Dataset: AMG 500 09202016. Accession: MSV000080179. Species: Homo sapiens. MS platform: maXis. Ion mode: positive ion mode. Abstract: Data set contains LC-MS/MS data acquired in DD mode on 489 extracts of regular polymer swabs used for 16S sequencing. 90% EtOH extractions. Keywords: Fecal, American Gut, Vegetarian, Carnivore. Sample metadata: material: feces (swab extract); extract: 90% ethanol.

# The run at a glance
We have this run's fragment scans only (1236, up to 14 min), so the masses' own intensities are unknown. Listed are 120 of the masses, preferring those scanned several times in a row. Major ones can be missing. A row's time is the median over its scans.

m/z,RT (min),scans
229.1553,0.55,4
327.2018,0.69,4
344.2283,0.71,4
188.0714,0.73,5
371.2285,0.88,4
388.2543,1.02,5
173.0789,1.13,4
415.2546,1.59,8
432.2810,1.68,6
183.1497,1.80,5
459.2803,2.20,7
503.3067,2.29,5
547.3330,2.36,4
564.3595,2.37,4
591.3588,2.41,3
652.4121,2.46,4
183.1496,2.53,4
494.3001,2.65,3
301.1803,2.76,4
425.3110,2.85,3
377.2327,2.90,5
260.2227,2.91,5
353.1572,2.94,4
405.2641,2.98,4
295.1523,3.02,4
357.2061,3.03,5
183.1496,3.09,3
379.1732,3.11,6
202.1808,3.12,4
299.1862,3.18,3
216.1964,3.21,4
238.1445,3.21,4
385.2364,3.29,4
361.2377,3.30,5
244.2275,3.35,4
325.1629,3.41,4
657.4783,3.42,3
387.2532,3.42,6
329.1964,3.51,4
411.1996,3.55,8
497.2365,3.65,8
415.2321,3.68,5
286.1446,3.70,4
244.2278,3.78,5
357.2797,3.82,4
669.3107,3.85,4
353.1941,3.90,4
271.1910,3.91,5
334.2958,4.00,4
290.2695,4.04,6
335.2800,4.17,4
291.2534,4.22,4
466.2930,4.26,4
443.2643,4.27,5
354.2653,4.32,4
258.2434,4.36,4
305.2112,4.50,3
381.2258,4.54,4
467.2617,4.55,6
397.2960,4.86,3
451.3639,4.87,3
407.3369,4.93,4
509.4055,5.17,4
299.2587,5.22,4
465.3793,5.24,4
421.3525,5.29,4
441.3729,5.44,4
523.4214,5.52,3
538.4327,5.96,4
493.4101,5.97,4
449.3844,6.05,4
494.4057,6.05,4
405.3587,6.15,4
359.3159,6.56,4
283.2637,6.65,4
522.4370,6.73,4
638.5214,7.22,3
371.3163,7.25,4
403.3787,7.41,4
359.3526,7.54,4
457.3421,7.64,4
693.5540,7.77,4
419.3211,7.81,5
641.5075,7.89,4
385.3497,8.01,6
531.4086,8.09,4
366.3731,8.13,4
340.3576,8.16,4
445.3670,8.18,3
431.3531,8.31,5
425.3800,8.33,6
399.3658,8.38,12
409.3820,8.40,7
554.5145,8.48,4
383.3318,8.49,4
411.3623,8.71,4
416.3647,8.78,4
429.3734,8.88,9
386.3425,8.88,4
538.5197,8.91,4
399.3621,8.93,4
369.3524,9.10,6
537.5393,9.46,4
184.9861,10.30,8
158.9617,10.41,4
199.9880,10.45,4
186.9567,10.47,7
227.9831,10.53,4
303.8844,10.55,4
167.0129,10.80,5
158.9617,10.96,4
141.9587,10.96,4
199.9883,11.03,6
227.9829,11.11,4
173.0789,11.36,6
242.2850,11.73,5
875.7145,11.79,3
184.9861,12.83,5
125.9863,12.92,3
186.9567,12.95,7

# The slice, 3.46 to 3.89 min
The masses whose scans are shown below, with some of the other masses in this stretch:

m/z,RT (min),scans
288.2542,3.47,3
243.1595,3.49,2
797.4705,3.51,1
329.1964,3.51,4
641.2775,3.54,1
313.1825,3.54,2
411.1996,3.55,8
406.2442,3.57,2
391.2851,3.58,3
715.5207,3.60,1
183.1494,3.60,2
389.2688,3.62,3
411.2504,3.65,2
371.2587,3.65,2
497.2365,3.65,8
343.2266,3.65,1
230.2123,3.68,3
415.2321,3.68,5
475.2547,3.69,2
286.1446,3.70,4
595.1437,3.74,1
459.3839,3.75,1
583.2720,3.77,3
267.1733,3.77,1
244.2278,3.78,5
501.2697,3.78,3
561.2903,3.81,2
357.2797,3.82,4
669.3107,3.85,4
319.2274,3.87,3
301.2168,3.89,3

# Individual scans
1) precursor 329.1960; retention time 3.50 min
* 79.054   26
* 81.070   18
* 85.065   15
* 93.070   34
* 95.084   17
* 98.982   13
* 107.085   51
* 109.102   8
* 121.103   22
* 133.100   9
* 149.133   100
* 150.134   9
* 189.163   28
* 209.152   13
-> C17H29O6+; most likely C17H28O6 as [M+H]+. No structure assigned. Class: Carboxylic acids and derivatives.
Peak formulas, by exact mass: 209.152: C13H21O2+ | 189.163: C14H21+ | 149.133: C11H17+ | 133.100: C10H13+ | 109.102: C8H13+ | 107.085: C8H11+ | 93.070: C7H9+ | 85.065: C5H9O+ | 81.070: C6H9+ | 79.054: C6H7+

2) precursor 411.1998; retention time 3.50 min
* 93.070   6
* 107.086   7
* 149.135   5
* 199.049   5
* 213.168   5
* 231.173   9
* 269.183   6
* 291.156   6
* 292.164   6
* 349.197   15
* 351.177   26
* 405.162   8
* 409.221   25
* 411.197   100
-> Best ion formula, uncertain: C19H32NaO8+.

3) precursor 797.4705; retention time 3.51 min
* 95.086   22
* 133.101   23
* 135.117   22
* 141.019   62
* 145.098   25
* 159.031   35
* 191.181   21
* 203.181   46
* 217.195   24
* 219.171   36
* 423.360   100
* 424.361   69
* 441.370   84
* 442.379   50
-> Best ion formula, uncertain: C42H69O14+.

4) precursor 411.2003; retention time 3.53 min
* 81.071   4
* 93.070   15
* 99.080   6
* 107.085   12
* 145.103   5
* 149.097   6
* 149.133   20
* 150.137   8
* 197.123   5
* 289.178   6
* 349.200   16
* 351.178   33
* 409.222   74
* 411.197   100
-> C19H32NaO8+; most likely C19H32O8 as [M+Na]+. No structure assigned.

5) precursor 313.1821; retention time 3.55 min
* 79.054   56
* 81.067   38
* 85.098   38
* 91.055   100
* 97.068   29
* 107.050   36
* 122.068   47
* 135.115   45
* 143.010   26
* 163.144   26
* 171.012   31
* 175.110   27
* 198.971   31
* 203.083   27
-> Low-mass fragments fit 79.054 C6H7+. Formula: undetermined. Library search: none.

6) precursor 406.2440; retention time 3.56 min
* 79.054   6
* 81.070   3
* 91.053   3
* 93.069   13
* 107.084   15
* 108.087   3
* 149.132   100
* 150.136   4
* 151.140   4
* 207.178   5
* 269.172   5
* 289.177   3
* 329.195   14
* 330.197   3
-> Appears at about the same time as scan 4, and the two masses fit one molecule, C19H32O8, as [M+Na]+ there and [M+NH4]+ here. So this ion is probably C19H36NO8+.
Peak formulas, by exact mass: 329.195: C17H29O6+ | 149.132: C11H17+ | 93.069: C7H9+ | 79.054: C6H7+

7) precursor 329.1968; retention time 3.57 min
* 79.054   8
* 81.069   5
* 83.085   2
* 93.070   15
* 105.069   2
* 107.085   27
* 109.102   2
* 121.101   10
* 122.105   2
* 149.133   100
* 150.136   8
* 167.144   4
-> C17H29O6+; most likely C17H28O6 as [M+H]+. No structure assigned. Class: Carboxylic acids and derivatives.
Peak formulas, by exact mass: 167.144: C11H19O+ | 149.133: C11H17+ | 121.101: C9H13+ | 107.085: C8H11+ | 93.070: C7H9+ | 81.069: C6H9+ | 79.054: C6H7+

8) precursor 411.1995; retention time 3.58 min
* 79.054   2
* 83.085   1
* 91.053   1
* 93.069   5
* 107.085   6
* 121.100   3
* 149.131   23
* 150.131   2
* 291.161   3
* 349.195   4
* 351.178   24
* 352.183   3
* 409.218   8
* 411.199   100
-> C19H32NaO8+; most likely C19H32O8 as [M+Na]+. No structure assigned. A better scan would help confirm this.
Peak formulas, by exact mass: 411.199: precursor | 351.178: C17H28NaO6+ | 149.131: C11H17+ | 107.085: C8H11+ | 93.069: C7H9+ | 83.085: C6H11+ | 79.054: C6H7+

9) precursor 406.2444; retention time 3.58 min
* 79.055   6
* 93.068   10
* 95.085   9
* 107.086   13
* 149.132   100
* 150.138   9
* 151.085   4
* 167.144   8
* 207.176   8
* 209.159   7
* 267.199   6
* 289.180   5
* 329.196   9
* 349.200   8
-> Appears at about the same time as scan 4, and the two masses fit one molecule, C19H32O8, as [M+Na]+ there and [M+NH4]+ here. So this ion is probably C19H36NO8+.
Peak formulas, by exact mass: 329.196: C17H29O6+ | 289.180: C18H25O3+ | 149.132: C11H17+ | 107.086: C8H11+ | 95.085: C7H11+ | 79.055: C6H7+

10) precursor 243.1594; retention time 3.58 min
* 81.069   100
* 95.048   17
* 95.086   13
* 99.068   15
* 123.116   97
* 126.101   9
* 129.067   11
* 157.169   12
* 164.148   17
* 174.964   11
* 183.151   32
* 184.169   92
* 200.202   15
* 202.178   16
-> Ion formula C13H23O4+; adduct and structure open. A better scan would help confirm this.

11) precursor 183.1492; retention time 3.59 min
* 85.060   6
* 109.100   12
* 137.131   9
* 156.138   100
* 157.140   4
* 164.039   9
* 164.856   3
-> C10H19N2O+; most likely C10H18N2O as [M+H]+. No structure assigned. A better scan would help confirm this.
Peak formulas, by exact mass: 156.138: C9H18NO+

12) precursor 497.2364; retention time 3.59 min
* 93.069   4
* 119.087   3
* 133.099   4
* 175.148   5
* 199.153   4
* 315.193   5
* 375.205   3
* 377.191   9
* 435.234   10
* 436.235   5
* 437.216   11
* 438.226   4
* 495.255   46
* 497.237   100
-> Best ion formula, uncertain: C25H37O10+. A better scan would help confirm this.

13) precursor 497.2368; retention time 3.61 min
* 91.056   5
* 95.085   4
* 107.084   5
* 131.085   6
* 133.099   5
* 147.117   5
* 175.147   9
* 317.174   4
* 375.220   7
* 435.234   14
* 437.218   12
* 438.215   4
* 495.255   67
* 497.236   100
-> Best ion formula, uncertain: C25H37O10+. A better scan would help confirm this.

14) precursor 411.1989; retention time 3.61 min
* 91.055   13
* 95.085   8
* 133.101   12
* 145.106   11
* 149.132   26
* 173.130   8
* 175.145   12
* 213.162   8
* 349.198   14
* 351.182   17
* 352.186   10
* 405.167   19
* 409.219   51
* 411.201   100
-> Best ion formula, uncertain: C19H32NaO8+. A better scan would help confirm this.

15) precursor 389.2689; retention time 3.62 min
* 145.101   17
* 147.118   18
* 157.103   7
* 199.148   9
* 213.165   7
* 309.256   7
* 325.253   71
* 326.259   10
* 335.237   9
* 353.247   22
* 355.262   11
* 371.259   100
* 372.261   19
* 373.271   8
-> [M+H]+ of C24H36O4; a weak lead is 3,12-Diketocholanic acid, CC(CCC(=O)O)C1CCC2C3CCC4CC(=O)CCC4(C)C3CC(=O)C12C or something close to it.
Structure candidates for C24H36O4 [M+H]+, most likely first: 32% 3,12-Diketocholanic acid, CC(CCC(=O)O)C1CCC2C3CCC4CC(=O)CCC4(C)C3CC(=O)C12C | 5% 7,12-Dioxo-5beta-cholan-24-oic acid, CC(CCC(=O)O)C1CCC2C3C(=O)CC4CCCCC4(C)C3CC(=O)C12C | 63% not listed
Peak formulas, by exact mass: 371.259: C24H35O3+ | 353.247: C24H33O2+ | 335.237: C24H31O+ | 325.253: C23H33O+ | 309.256: C23H33+ | 213.165: C16H21+ | 199.148: C15H19+ | 147.118: C11H15+ | 145.101: C11H13+

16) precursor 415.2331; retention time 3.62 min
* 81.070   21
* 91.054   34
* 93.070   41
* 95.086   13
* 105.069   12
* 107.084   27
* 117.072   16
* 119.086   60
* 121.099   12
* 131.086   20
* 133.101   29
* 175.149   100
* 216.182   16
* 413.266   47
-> C21H35O8+; most likely C21H34O8 as [M+H]+. No structure assigned. A better scan would help confirm this.
Peak formulas, by exact mass: 175.149: C13H19+ | 133.101: C10H13+ | 131.086: C10H11+ | 105.069: C8H9+ | 95.086: C7H11+ | 93.070: C7H9+ | 91.054: C7H7+ | 81.070: C6H9+

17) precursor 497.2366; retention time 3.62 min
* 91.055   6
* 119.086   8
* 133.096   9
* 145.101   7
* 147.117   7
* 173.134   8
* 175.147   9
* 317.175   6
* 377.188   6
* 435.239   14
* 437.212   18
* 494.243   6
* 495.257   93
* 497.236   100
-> Best ion formula, uncertain: C25H37O10+. A better scan would help confirm this.

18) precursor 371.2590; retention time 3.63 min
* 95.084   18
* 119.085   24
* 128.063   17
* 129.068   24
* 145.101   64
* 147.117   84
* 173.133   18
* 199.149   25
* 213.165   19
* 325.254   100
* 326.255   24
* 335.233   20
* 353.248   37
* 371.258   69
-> Comes out with scan 15, and the two masses fit one molecule, C24H36O4, as [M+H]+ there and [M+H-H2O]+ here. So this ion is probably C24H35O3+.

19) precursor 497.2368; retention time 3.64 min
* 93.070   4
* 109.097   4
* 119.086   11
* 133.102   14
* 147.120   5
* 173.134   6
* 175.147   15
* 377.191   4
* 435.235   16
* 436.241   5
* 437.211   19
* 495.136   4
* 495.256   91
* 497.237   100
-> Best ion formula, uncertain: C25H37O10+. A better scan would help confirm this.

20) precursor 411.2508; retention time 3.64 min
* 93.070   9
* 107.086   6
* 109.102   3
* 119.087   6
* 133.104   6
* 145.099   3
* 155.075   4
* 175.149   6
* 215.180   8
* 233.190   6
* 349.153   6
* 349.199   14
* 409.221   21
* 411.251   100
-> Elutes with scan 15, and together they fit one molecule, C24H36O4, as [M+H]+ there and [M+Na]+ here. So this ion is probably C24H36NaO4+.

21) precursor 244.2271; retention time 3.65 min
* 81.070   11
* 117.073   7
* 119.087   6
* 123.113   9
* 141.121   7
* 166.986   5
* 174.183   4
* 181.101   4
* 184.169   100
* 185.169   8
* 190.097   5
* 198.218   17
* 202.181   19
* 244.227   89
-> [M+H]+ of C14H29NO2; a weak lead is N-lauroylethanolamine, CCCCCCCCCCCC(=O)NCCO or something close to it. A better scan would help confirm this.
Structure candidates for C14H29NO2 [M+H]+, most likely first: 46% N-lauroylethanolamine, CCCCCCCCCCCC(=O)NCCO | 54% not listed
Peak formulas, by exact mass: 244.227: precursor | 202.181: C11H24NO2+ | 184.169: C11H22NO+ | 81.070: C6H9+

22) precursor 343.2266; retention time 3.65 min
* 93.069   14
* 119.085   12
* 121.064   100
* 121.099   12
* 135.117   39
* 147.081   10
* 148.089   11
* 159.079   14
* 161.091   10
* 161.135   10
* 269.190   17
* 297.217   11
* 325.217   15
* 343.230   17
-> C22H31O3+; most likely C22H30O3 as [M+H]+. No structure assigned. Class: Steroids and steroid derivatives.
Structure candidates for C22H30O3 [M+H]+, most likely first: 34% 3-oxo-23,24-bisnorchola-1,4-dien-22-oate, CC(C(=O)O)C1CCC2C3CCC4=CC(=O)C=CC4(C)C3CCC12C | 66% not listed
Peak formulas, by exact mass: 343.230: precursor | 325.217: C22H29O2+ | 269.190: C19H25O+ | 147.081: C10H11O+ | 135.117: C10H15+ | 121.064: C8H9O+ | 119.085: C9H11+ | 93.069: C7H9+

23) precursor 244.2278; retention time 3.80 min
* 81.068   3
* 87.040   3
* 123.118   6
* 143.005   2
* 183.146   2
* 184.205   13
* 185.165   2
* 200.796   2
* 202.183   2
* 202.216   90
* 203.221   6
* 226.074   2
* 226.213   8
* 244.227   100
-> Best ion formula, uncertain: C14H30NO2+. A better scan would help confirm this.
Peak formulas, by exact mass: 244.227: precursor | 202.216: C12H28NO+ | 184.205: C12H26N+ | 123.118: C9H15+

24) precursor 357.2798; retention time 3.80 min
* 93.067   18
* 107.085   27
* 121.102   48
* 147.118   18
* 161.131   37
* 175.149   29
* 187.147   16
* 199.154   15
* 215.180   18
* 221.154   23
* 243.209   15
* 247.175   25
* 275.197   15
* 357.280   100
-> Ion formula C24H37O2+; adduct and structure open.

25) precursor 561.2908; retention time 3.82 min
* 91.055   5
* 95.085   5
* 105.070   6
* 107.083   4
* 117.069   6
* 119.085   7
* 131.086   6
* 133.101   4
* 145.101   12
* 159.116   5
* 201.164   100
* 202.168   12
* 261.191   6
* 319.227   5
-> Best ion formula, uncertain: C27H45O12+. This ion alone may not settle the call.
Peak formulas, by exact mass: 319.227: C20H31O3+ | 201.164: C15H21+ | 159.116: C12H15+ | 145.101: C11H13+ | 133.101: C10H13+ | 131.086: C10H11+ | 119.085: C9H11+ | 117.069: C9H9+ | 105.070: C8H9+ | 95.085: C7H11+ | 91.055: C7H7+

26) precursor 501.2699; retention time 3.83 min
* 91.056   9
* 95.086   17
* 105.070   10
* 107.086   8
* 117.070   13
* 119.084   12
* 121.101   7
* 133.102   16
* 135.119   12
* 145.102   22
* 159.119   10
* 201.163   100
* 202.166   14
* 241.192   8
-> Best ion formula, uncertain: C25H41O10+. A better scan would help confirm this.
Peak formulas, by exact mass: 201.163: C15H21+ | 133.102: C10H13+ | 121.101: C9H13+ | 117.070: C9H9+ | 107.086: C8H11+ | 105.070: C8H9+ | 95.086: C7H11+

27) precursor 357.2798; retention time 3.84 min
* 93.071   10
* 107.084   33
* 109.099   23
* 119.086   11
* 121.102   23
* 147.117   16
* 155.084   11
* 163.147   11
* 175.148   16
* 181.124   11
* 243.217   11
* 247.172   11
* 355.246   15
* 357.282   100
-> Low-mass fragments fit 147.117 C11H15+, 93.071 C7H9+. Formula: undetermined. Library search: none.

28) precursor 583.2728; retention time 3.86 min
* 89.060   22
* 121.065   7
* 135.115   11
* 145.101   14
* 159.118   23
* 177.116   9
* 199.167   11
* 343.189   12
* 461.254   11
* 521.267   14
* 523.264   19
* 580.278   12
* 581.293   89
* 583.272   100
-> Best ion formula, uncertain: C27H44NaO12+. A better scan would help confirm this.

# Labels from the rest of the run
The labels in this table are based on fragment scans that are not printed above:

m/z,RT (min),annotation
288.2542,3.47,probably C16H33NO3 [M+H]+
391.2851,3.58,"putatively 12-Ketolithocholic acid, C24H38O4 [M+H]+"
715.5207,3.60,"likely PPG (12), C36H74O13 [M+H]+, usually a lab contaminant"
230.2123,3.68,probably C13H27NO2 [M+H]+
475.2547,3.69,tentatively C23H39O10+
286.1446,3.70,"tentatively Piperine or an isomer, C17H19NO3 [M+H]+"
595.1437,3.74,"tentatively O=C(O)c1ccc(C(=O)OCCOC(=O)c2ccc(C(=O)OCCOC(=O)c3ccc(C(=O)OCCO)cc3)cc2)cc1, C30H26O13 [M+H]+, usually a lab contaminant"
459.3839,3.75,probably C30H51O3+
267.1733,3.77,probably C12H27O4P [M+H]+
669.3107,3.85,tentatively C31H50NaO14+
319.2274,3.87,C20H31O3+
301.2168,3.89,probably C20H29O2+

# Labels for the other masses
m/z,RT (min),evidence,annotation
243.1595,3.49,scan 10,probably C13H23O4+
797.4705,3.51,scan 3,tentatively C42H69O14+
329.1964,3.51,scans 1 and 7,probably C17H28O6 [M+H]+
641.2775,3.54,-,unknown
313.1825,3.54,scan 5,unknown
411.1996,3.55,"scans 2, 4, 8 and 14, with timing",probably [M+Na]+ of the molecule that gives 406.2442 (C19H32O8)
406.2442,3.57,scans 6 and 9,probably C19H32O8 [M+NH4]+
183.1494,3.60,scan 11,probably C10H18N2O [M+H]+
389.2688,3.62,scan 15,"tentatively 3,12-Diketocholanic acid or an isomer, C24H36O4 [M+H]+"
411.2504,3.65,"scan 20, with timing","probably [M+Na]+ of the molecule that gives 389.2688 (tentatively 3,12-Diketocholanic acid or an isomer)"
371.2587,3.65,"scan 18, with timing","probably [M+H-H2O]+ of the molecule that gives 389.2688 (tentatively 3,12-Diketocholanic acid or an isomer)"
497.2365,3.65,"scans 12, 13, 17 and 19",tentatively C25H37O10+
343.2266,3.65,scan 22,probably C22H30O3 [M+H]+
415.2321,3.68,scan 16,probably C21H34O8 [M+H]+
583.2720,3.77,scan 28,tentatively C27H44NaO12+
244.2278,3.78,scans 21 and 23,"tentatively N-lauroylethanolamine or an isomer, C14H29NO2 [M+H]+"
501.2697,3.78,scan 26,tentatively C25H41O10+
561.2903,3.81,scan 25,tentatively C27H45O12+
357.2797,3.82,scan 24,probably C24H37O2+

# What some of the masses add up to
- At 3.57 min, 2 masses probably come from one molecule, C19H32O8: 406.2442 [M+NH4]+ and 411.1996 [M+Na]+.
- At 3.62 min, 3 masses probably come from one molecule, tentatively 3,12-Diketocholanic acid or an isomer (C24H36O4): 389.2688 [M+H]+, 411.2504 [M+Na]+ and 371.2587 [M+H-H2O]+.